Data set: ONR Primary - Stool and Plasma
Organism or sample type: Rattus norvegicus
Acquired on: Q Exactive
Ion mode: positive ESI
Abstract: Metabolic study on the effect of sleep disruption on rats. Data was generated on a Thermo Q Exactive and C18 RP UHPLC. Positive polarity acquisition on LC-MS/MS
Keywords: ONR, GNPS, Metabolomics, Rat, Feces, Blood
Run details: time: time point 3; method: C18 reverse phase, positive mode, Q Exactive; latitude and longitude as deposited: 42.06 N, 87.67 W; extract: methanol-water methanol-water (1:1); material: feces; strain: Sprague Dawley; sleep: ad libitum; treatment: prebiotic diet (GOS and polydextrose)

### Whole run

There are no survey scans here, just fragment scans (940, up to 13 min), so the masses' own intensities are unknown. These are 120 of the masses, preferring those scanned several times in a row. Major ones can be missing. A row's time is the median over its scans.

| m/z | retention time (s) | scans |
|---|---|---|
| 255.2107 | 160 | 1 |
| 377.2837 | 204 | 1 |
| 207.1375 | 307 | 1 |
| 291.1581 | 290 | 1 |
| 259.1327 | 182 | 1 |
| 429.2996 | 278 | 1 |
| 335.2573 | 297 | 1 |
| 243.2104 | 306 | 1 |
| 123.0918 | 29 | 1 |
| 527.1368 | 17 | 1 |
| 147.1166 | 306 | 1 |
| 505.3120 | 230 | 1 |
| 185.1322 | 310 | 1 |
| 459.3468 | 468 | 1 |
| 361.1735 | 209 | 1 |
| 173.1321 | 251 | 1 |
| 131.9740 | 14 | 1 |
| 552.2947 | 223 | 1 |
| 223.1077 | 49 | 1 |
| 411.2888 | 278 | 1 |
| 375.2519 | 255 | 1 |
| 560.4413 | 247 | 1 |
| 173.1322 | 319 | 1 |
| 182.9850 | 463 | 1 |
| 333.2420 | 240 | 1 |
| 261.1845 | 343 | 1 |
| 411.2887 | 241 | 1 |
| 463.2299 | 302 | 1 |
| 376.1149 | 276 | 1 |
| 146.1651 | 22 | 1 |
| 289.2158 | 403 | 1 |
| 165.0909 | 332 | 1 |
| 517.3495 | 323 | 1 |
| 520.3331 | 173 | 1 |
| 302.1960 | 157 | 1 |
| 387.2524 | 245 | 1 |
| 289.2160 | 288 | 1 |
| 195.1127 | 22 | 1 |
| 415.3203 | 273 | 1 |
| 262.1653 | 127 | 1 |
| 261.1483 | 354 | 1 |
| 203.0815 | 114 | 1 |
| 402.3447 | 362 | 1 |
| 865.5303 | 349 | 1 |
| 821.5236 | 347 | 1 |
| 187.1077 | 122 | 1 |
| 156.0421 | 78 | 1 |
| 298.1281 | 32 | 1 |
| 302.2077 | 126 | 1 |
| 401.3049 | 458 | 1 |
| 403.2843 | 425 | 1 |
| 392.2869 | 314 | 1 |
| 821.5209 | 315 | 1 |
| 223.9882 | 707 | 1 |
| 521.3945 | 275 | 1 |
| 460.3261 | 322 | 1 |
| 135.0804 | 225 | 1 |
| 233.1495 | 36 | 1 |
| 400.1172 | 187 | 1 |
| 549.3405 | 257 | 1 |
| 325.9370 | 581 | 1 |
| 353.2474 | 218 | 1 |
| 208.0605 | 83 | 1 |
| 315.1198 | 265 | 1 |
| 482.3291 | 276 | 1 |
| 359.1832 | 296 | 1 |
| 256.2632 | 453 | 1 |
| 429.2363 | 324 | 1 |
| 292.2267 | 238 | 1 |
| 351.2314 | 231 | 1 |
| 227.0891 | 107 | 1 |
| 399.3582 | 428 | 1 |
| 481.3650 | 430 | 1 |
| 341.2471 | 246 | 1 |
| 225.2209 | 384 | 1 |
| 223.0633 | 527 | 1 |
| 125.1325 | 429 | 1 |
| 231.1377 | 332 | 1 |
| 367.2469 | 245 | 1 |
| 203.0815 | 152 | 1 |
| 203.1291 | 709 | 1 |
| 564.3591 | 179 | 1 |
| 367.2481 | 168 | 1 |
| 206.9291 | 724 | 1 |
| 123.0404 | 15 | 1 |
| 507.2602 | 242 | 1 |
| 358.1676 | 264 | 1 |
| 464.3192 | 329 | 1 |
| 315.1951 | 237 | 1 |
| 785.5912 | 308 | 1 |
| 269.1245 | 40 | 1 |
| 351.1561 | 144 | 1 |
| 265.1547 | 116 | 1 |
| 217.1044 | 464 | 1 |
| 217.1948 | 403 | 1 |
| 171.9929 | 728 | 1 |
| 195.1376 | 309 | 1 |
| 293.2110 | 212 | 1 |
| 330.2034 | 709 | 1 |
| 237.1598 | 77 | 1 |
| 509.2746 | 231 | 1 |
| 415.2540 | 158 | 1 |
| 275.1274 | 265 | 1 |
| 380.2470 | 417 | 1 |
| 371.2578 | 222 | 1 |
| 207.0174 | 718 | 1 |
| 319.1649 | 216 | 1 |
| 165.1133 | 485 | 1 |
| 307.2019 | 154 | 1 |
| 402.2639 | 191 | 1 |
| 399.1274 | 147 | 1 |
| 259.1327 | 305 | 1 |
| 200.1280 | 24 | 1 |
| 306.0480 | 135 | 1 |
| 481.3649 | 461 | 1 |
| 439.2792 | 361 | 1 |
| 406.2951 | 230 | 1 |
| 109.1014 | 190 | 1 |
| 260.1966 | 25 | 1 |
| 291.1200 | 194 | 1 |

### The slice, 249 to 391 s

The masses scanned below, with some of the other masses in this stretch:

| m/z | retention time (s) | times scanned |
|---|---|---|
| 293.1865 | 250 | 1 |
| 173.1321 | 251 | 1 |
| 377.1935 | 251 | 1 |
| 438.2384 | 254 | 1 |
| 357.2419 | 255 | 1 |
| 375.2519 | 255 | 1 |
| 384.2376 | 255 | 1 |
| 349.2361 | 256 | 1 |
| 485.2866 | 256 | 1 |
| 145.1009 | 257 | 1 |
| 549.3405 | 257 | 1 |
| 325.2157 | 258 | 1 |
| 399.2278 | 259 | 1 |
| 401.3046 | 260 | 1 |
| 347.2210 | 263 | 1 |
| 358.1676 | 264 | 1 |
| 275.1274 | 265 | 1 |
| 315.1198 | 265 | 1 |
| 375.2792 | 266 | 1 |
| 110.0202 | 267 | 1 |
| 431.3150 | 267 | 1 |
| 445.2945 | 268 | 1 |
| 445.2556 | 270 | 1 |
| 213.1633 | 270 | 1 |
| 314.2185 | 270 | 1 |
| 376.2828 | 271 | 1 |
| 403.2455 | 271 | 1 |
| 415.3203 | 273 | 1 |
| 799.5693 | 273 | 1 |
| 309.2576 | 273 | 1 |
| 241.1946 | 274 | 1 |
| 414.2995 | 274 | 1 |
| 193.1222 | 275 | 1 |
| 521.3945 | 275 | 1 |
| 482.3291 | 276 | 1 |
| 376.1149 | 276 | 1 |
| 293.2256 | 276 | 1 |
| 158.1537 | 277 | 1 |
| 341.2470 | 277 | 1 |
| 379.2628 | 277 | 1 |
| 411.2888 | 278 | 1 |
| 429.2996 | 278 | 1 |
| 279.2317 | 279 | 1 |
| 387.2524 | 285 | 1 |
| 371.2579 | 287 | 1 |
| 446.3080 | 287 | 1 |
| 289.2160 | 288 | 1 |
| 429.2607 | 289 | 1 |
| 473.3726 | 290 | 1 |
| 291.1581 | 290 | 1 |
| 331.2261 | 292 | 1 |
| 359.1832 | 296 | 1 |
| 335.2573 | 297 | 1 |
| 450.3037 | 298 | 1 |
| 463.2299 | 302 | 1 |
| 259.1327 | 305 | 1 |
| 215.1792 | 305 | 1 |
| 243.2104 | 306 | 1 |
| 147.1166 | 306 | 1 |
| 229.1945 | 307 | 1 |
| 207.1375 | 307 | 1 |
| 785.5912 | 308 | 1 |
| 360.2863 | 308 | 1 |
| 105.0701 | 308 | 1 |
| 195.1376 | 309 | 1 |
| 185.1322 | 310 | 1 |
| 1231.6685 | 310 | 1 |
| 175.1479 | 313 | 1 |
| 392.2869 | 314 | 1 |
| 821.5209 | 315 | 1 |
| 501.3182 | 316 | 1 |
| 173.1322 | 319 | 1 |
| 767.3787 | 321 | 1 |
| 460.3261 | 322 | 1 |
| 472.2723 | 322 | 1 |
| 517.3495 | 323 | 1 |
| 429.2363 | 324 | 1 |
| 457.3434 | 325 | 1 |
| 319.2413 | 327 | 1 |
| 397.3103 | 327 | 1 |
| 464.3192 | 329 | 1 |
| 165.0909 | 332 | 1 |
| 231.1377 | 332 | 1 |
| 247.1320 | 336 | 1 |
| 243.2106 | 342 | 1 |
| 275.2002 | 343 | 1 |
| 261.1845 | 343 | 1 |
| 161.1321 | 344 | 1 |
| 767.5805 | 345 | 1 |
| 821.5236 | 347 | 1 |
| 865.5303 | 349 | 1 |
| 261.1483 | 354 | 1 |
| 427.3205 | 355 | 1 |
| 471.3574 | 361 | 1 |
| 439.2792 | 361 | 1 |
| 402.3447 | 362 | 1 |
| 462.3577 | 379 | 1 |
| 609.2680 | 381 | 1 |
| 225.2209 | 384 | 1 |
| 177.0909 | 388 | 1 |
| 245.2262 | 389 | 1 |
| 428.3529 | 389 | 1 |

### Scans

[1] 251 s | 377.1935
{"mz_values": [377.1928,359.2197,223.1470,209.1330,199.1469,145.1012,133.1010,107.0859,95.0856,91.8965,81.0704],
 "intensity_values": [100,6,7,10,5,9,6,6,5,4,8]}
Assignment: Best ion formula, uncertain: C19H30NaO6+. This scan alone may not settle the call. (p = 0.81)

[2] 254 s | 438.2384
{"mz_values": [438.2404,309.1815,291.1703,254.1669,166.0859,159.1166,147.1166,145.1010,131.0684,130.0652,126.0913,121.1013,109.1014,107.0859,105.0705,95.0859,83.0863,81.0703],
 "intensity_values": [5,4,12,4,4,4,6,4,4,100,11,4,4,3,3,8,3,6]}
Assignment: Likely formula C25H31N3O4 ([M+H]+, ion C25H32N3O4+). (p = 0.73)

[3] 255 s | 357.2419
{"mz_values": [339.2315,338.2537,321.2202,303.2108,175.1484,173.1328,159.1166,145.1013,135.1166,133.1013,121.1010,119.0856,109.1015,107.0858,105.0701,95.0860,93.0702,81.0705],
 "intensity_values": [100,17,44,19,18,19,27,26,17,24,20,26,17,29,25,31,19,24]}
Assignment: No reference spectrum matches. Formula: undetermined. Neutral losses: H2O to 339.2315, 2 H2O to 321.2202, 3 H2O to 303.2108. By mass alone: 159.1166 C12H15+, 145.1013 C11H13+, 119.0856 C9H11+, 107.0858 C8H11+, 95.0860 C7H11+.

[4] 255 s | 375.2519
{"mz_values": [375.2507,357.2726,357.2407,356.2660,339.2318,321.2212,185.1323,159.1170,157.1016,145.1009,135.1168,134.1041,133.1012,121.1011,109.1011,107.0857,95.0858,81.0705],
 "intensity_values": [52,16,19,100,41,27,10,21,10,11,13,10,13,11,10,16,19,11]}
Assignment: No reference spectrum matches. Formula: undetermined. Neutral losses: 2 H2O to 339.2318, 3 H2O to 321.2212. By mass alone: 159.1170 C12H15+, 135.1168 C10H15+, 133.1012 C10H13+, 107.0857 C8H11+, 95.0858 C7H11+.

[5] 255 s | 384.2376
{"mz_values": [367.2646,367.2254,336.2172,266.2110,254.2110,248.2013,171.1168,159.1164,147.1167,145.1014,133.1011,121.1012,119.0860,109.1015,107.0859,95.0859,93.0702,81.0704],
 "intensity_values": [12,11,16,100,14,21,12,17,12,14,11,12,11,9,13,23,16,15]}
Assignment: Fragments: 336.2172 C19H30NO4+, 266.2110 C16H28NO2+, 248.2013 C16H26NO+, 159.1164 C12H15+, 95.0859 C7H11+, 93.0702 C7H9+. Best ion formula, uncertain: C20H34NO6+. (p = 0.76)

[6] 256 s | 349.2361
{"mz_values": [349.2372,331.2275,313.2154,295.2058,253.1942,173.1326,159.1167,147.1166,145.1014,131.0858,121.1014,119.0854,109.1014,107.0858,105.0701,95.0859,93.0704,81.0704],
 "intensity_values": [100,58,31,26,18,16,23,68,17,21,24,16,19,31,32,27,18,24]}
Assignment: Assigned ions: 331.2275 C21H31O3+, 147.1166 C11H15+, 105.0701 C8H9+. Tentatively Alfadolone, CC12CC(=O)C3C(CCC4CC(O)CCC43C)C1CCC2C(=O)CO or a related isomer (C21H32O4, [M+H]+). (p = 0.67).
Possible structures for C21H32O4 [M+H]+ (probability):
- Alfadolone, CC12CC(=O)C3C(CCC4CC(O)CCC43C)C1CCC2C(=O)CO: 0.23
- CC(=O)C1(O)CCC2C3CCC4CC(O)CCC4(C)C3C(=O)CC21C: 0.20
- CC(=O)C1CCC2C3CCC4CC(O)C(O)CC4(C)C3C(=O)CC12C: 0.07
- none of these: 0.50

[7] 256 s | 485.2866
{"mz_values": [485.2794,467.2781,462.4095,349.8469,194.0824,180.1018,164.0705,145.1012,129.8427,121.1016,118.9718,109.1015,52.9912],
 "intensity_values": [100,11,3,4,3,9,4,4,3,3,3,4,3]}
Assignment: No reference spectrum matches. Formula: undetermined. Neutral losses: H2O to 467.2781. By mass alone: 145.1012 C11H13+, 121.1016 C9H13+, 109.1015 C8H13+.

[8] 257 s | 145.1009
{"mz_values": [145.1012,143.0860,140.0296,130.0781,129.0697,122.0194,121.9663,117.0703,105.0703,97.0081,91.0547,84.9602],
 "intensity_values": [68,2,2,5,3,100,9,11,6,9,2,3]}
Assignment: Peaks explained: 117.0703 C9H9+, 105.0703 C8H9+. Composition C11H13+; not identified further. May be an in-source fragment. Some main peaks are unassigned, so the spectrum may be mixed.

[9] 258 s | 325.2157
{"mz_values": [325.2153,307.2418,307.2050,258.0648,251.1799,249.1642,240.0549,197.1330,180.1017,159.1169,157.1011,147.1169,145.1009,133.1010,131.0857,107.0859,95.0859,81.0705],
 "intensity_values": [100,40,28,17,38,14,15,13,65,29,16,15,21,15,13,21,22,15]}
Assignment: Fragments: 251.1799 C19H23+, 159.1169 C12H15+. Composition C22H29O2+; not identified further. (p = 1.00)

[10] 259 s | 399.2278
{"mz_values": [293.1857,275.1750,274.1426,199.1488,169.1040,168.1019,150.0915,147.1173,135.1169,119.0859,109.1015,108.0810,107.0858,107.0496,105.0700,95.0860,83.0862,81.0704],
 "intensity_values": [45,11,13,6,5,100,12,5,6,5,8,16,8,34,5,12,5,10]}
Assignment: Assigned product ions: 293.1857 C16H25N2O3+, 168.1019 C9H14NO2+. Likely formula C23H30N2O4 ([M+H]+, ion C23H31N2O4+). (p = 0.81)

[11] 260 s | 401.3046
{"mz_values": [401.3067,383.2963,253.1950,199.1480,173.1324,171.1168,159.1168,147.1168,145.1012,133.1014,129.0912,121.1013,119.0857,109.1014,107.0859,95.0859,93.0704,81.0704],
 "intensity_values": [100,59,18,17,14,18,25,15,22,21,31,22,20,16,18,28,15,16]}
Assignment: Composition C26H41O3+; not identified further. (p = 1.00)

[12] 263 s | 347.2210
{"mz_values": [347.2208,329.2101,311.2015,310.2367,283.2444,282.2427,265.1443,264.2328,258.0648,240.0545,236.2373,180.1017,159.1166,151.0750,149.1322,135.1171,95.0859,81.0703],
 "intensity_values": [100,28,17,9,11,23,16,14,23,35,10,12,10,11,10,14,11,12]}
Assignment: Fragments: 311.2015 C21H27O2+, 265.1443 C15H21O4+, 151.0750 C9H11O2+, 135.1171 C10H15+, 95.0859 C7H11+, 81.0703 C6H9+. Composition C21H31O4+; not identified further.

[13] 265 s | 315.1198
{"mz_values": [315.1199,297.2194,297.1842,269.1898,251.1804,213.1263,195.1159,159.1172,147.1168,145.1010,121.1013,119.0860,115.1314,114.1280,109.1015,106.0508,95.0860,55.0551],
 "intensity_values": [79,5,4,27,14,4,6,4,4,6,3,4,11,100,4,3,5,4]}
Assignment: Best ion formula, uncertain: C16H20NaO5+. This ion alone may not settle the call. Some main peaks are unassigned, so the spectrum may be mixed.

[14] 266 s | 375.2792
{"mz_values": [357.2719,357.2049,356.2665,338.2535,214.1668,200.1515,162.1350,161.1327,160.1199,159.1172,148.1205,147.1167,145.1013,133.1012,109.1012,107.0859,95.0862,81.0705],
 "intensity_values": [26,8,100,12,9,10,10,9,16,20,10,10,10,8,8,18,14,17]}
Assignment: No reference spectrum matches. Formula: undetermined. By mass alone: 159.1172 C12H15+, 147.1167 C11H15+, 107.0859 C8H11+, 95.0862 C7H11+, 81.0705 C6H9+.

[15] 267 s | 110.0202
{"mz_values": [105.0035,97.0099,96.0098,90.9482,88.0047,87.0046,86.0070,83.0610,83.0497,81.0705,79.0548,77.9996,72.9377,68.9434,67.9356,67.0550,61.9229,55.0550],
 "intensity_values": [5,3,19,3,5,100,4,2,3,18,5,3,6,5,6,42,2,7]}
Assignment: Reads as inorganic or metal-containing ion. This scan alone may not settle the call. (p = 0.90)

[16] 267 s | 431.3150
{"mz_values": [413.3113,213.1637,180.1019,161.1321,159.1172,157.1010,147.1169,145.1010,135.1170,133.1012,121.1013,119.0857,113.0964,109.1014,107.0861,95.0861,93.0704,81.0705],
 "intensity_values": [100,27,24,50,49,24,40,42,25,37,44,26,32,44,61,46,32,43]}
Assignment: Composition C27H43O4+; not identified further. (p = 1.00)

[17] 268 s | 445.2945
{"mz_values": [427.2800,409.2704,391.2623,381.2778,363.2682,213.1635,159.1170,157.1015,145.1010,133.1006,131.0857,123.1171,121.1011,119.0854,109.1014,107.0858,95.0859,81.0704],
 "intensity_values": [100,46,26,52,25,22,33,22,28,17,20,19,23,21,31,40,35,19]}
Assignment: Assigned ions: 159.1170 C12H15+, 109.1014 C8H13+, 107.0858 C8H11+, 95.0859 C7H11+. Composition C27H41O5+; not identified further. (p = 1.00)

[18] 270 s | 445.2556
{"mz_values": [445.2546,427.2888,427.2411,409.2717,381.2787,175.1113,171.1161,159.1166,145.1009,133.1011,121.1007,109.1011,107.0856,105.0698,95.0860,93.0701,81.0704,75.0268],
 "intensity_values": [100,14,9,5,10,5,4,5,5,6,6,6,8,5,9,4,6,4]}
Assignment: Best ion formula, uncertain: C24H38NaO6+. This scan alone may not settle the call. (p = 0.76)

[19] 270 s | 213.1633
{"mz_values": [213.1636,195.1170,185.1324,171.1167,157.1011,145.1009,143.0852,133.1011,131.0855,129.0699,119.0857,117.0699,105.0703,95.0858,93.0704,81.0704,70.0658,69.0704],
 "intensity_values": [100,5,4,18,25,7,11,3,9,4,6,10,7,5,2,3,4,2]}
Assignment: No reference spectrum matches. Formula: undetermined. Neutral losses: C2H4 to 185.1324, C3H6 to 171.1167, C4H8 to 157.1011, C5H8 to 145.1009. By mass alone: 171.1167 C13H15+, 157.1011 C12H13+, 143.0852 C11H11+, 131.0855 C10H11+, 117.0699 C9H9+.

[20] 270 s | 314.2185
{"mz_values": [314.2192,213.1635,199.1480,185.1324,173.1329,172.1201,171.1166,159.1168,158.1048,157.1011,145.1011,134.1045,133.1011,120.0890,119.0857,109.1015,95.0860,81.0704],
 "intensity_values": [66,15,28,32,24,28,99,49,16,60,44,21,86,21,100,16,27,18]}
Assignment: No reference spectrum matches. Formula: undetermined. By mass alone: 159.1168 C12H15+, 145.1011 C11H13+, 133.1011 C10H13+, 119.0857 C9H11+, 95.0860 C7H11+.

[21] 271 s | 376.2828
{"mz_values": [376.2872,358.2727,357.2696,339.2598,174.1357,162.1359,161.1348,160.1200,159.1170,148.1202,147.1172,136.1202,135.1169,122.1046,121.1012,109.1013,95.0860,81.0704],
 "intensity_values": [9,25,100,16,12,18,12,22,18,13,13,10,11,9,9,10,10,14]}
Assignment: Fragment formulas: 159.1170 C12H15+, 147.1172 C11H15+, 135.1169 C10H15+, 81.0704 C6H9+. Best ion formula, uncertain: C23H38NO3+.

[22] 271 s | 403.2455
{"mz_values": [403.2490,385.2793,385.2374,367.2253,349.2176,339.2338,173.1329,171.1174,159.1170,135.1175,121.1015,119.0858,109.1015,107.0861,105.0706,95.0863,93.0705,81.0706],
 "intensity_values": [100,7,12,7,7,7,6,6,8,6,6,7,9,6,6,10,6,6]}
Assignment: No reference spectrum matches. Formula: undetermined. Neutral losses: 2 H2O to 367.2253. By mass alone: 171.1174 C13H15+, 159.1170 C12H15+, 119.0858 C9H11+, 109.1015 C8H13+, 107.0861 C8H11+.

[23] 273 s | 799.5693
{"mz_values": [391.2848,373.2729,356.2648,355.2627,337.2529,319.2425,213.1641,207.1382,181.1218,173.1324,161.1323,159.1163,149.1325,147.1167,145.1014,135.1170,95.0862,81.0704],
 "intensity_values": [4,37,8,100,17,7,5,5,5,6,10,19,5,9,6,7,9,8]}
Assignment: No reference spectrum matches. Formula: undetermined. By mass alone: 161.1323 C12H17+, 147.1167 C11H15+, 135.1170 C10H15+, 95.0862 C7H11+, 81.0704 C6H9+.

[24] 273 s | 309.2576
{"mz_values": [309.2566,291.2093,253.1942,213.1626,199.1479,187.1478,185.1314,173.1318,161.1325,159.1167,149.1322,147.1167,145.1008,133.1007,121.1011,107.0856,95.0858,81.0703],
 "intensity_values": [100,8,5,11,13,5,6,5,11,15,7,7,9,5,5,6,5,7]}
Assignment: Best ion formula, uncertain: C23H33+. The call may need more than this one scan. (p = 0.63)

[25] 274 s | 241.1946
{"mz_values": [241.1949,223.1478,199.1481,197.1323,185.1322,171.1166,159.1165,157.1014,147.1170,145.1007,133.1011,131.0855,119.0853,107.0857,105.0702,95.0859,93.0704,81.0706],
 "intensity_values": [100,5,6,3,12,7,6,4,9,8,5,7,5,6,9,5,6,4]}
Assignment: Fragments: 185.1322 C14H17+, 171.1166 C13H15+, 147.1170 C11H15+, 145.1007 C11H13+, 131.0855 C10H11+, 105.0702 C8H9+. Likely formula C18H28O2 ([M+H-2H2O]+, ion C18H25+). (p = 0.80).
Possible structures (probability):
- 19 norandrosterone, CC12CCC3C4CCC(O)CC4CCC3C1CCC2=O as [M+H-2H2O]+: 0.21
- CC1=C2CCC3C4=C(CCC3C2CC1)CC(O)CC4 as [M+H-H2O]+: 0.08
- CC12CCC3C4=C(CCCC4)CCC3C1CCC2=O as [M+H-H2O]+: 0.03
- none of these: 0.68

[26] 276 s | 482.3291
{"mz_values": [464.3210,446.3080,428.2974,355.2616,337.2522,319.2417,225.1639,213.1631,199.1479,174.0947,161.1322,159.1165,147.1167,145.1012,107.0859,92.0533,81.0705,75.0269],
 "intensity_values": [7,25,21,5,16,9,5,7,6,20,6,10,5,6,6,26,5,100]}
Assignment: Fragments: 92.0533 C3H10NS+, 75.0269 C3H7S+. Tentatively CSCCNC(=O)CCC(C)C1CCC2C3C(O)CC4CC(O)CCC4(C)C3CC(O)C12C or a related isomer (C27H47NO4S, [M+H]+). (p = 0.52).
Possible structures for C27H47NO4S [M+H]+ (probability):
- CSCCNC(=O)CCC(C)C1CCC2C3C(O)CC4CC(O)CCC4(C)C3CC(O)C12C: 0.37
- CSCCNC(=O)CCC(C)C1CCC2C3C(O)C(O)C4CC(O)CCC4(C)C3CCC12C: 0.14
- CSCCNC(=O)CCC(C)C1C(O)CC2C3C(O)CC4CC(O)CCC4(C)C3CCC21C (in silico): 0.03
- none of these: 0.46

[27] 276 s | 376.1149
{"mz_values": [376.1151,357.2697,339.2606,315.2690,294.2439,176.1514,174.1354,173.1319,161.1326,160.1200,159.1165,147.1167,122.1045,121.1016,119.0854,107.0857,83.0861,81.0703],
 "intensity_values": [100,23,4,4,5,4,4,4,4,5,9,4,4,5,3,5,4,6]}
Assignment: Composition C20H19NNaO5+; not identified further. This ion alone may not settle the call.

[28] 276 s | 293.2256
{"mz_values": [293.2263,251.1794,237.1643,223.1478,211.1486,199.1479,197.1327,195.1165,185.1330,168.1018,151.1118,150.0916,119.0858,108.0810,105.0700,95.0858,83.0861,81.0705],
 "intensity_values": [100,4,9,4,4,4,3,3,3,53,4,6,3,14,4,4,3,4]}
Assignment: Best ion formula, uncertain: C22H29+. This ion alone may not settle the call.

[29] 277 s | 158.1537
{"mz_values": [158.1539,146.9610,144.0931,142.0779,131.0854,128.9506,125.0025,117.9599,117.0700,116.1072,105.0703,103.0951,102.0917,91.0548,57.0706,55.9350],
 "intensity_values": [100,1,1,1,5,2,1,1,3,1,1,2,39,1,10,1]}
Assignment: Likely formula C9H19NO ([M+H]+, ion C9H20NO+). This scan alone may not settle the call. (p = 0.79)

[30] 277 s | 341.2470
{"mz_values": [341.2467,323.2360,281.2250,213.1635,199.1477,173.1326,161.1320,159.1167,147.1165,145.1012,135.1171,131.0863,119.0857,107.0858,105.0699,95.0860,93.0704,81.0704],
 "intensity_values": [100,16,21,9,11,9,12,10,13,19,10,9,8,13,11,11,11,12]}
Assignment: Assigned ions: 199.1477 C15H19+, 161.1320 C12H17+, 147.1165 C11H15+, 145.1012 C11H13+, 107.0858 C8H11+, 81.0704 C6H9+. Likely formula C23H36O4 ([M+H-2H2O]+, ion C23H33O2+). (p = 0.81).
Possible structures for C23H36O4 [M+H-2H2O]+ (probability):
- CC(CC(=O)O)C1CCC2C3C=CC4CC(O)CCC4(C)C3CC(O)C12C: 0.08
- CC(CC(=O)O)C1C=CC2C3C(O)CC4CC(O)CCC4(C)C3CCC12C (in silico): 0.03
- none of these: 0.89

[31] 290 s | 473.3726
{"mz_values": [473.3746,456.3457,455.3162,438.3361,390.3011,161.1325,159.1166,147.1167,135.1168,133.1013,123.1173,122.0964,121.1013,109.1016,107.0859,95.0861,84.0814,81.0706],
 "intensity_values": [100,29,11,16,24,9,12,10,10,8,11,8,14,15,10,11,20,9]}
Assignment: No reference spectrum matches. Candidate ion formulas, none certain: C27H50N2NaO3+, score 0.12. Neutral losses: NH3 to 456.3457, H2O + NH3 to 438.3361. By mass alone: 159.1166 C12H15+, 123.1173 C9H15+, 121.1013 C9H13+, 109.1016 C8H13+, 84.0814 C5H10N+.

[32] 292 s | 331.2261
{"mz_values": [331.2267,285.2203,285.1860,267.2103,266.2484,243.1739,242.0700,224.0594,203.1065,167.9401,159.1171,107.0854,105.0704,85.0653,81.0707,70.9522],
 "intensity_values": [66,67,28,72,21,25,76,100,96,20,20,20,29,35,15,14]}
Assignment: Fragments: 285.1860 C19H25O2+, 267.2103 C20H27+, 243.1739 C17H23O+, 203.1065 C13H15O2+, 105.0704 C8H9+, 85.0653 C5H9O+. Best ion formula, uncertain: C21H31O3+. (p = 0.74)

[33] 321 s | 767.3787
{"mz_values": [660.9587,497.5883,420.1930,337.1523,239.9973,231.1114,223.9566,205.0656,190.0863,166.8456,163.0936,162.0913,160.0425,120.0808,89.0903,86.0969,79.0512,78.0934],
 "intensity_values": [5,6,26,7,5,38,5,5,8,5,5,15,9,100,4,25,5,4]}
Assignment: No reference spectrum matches. Formula: undetermined. By mass alone: 120.0808 C8H10N+, 86.0969 C5H12N+.

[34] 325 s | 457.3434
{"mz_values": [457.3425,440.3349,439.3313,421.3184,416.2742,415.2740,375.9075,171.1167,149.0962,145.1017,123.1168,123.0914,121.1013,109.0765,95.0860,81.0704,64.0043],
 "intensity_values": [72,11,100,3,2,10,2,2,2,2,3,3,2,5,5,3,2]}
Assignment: Fragment formulas: 439.3313 C28H43N2O2+, 109.0765 C6H9N2+, 95.0860 C7H11+. Likely formula C28H44N2O3 ([M+H]+, ion C28H45N2O3+). (p = 0.89)

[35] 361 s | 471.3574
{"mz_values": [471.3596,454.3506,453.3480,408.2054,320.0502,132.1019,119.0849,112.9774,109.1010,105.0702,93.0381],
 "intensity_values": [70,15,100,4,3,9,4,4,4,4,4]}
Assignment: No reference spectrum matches. Candidate ion formulas, none certain: C29H47N2O3+, score 0.95. If right, neutral C29H46N2O3, [M+H]+. Under C29H47N2O3+: assigned ions: 453.3480 C29H45N2O2+, 132.1019 C6H14NO2+, 119.0849 C9H11+. Neutral losses: H2O to 453.3480.

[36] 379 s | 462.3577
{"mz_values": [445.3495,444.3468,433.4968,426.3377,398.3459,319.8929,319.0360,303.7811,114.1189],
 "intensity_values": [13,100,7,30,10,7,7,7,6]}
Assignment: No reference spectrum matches. Candidate ion formulas, none certain: C28H48NO4+, score 0.91. If right, neutral C28H47NO4, [M+H]+. Neutral losses: H2O to 444.3468, 2 H2O to 426.3377.

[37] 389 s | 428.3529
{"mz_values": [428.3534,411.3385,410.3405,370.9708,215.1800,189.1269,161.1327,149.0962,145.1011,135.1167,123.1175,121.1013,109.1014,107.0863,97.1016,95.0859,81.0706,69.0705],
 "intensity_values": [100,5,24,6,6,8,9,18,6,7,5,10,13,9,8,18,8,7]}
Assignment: Fragments: 161.1327 C12H17+, 149.0962 C10H13O+, 121.1013 C9H13+, 109.1014 C8H13+, 107.0863 C8H11+, 95.0859 C7H11+. Best ion formula, uncertain: C28H46NO2+. (p = 0.80)

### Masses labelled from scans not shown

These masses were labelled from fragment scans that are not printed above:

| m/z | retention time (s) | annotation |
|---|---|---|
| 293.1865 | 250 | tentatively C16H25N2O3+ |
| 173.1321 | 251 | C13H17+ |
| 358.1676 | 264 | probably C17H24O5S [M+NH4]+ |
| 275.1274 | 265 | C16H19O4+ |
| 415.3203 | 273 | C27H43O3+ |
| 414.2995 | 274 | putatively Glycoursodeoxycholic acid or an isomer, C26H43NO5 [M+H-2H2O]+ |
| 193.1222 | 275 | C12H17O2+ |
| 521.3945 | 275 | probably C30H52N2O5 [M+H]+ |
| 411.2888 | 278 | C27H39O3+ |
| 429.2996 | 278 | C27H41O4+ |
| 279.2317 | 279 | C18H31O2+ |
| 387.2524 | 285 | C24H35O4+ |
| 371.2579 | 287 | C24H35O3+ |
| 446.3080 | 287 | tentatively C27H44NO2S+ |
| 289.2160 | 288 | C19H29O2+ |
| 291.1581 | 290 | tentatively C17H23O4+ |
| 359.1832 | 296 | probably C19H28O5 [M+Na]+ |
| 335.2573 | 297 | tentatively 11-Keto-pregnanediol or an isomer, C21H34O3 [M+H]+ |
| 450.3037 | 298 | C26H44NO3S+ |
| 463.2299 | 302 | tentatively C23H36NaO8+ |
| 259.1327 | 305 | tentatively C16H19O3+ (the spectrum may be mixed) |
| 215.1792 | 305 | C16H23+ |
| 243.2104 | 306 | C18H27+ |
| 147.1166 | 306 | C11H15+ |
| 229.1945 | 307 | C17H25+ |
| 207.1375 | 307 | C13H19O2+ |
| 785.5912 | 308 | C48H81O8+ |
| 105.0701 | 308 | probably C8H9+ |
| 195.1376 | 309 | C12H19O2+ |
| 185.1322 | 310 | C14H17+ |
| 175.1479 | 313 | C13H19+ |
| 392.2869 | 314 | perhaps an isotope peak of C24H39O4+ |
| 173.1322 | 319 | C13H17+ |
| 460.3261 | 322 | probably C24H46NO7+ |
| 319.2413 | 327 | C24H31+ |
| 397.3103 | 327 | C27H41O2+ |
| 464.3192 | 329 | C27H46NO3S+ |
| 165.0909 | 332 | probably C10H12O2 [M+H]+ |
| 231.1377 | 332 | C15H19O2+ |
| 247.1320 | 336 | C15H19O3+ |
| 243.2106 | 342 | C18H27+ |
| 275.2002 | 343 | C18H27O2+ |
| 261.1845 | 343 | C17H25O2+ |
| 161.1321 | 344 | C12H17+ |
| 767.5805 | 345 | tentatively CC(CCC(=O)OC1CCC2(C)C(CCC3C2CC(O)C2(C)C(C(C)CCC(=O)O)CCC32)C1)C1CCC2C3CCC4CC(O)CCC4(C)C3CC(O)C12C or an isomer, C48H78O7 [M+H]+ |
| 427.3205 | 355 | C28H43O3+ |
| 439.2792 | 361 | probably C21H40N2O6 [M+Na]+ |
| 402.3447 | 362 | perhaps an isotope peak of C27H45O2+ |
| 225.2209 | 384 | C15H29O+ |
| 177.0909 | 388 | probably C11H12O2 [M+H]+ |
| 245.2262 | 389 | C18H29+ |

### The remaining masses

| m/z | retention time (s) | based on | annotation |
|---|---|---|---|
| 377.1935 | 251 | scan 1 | tentatively C19H30NaO6+ |
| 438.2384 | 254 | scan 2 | probably C25H31N3O4 [M+H]+ |
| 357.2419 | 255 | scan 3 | not assigned |
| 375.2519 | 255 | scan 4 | not assigned |
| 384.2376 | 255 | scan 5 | tentatively C20H34NO6+ |
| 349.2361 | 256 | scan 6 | tentatively Alfadolone or an isomer, C21H32O4 [M+H]+ |
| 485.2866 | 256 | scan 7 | not assigned |
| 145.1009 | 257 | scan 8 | probably C11H13+ (the spectrum may be mixed) |
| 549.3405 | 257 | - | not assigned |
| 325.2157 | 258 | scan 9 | C22H29O2+ |
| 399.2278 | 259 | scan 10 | probably C23H30N2O4 [M+H]+ |
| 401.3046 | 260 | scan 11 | C26H41O3+ |
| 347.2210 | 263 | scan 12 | probably C21H31O4+ |
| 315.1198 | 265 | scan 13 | tentatively C16H20NaO5+ (the spectrum may be mixed) |
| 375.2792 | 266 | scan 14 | not assigned |
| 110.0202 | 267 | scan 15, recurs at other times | probably an inorganic or metal-containing ion (perhaps background, or a peak's tail) |
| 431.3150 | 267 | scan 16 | C27H43O4+ |
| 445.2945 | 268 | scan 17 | C27H41O5+ |
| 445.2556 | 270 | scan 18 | tentatively C24H38NaO6+ |
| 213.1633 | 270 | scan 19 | not assigned |
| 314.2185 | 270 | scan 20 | not assigned |
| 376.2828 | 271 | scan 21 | tentatively C23H38NO3+ |
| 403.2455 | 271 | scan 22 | not assigned |
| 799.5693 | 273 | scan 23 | not assigned |
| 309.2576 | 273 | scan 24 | tentatively C23H33+ |
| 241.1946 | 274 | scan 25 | probably C18H28O2 [M+H-2H2O]+ |
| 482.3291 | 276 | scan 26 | tentatively CSCCNC(=O)CCC(C)C1CCC2C3C(O)CC4CC(O)CCC4(C)C3CC(O)C12C or an isomer, C27H47NO4S [M+H]+ |
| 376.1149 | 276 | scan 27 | probably C20H19NNaO5+ |
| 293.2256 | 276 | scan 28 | tentatively C22H29+ |
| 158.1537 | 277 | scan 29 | probably C9H19NO [M+H]+ |
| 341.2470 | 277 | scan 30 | probably C23H36O4 [M+H-2H2O]+ |
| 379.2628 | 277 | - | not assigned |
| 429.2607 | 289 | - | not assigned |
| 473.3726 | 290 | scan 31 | not assigned |
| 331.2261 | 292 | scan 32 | tentatively C21H31O3+ |
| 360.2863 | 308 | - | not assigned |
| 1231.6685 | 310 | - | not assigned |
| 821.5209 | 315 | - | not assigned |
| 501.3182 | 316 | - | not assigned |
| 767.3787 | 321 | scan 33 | not assigned |
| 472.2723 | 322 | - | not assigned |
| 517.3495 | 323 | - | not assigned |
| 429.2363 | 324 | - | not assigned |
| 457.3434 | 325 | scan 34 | probably C28H44N2O3 [M+H]+ |
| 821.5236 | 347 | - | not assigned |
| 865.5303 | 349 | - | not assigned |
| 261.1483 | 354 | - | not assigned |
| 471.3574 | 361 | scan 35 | not assigned |
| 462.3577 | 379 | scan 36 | not assigned |
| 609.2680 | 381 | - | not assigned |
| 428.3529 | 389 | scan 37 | tentatively C28H46NO2+ |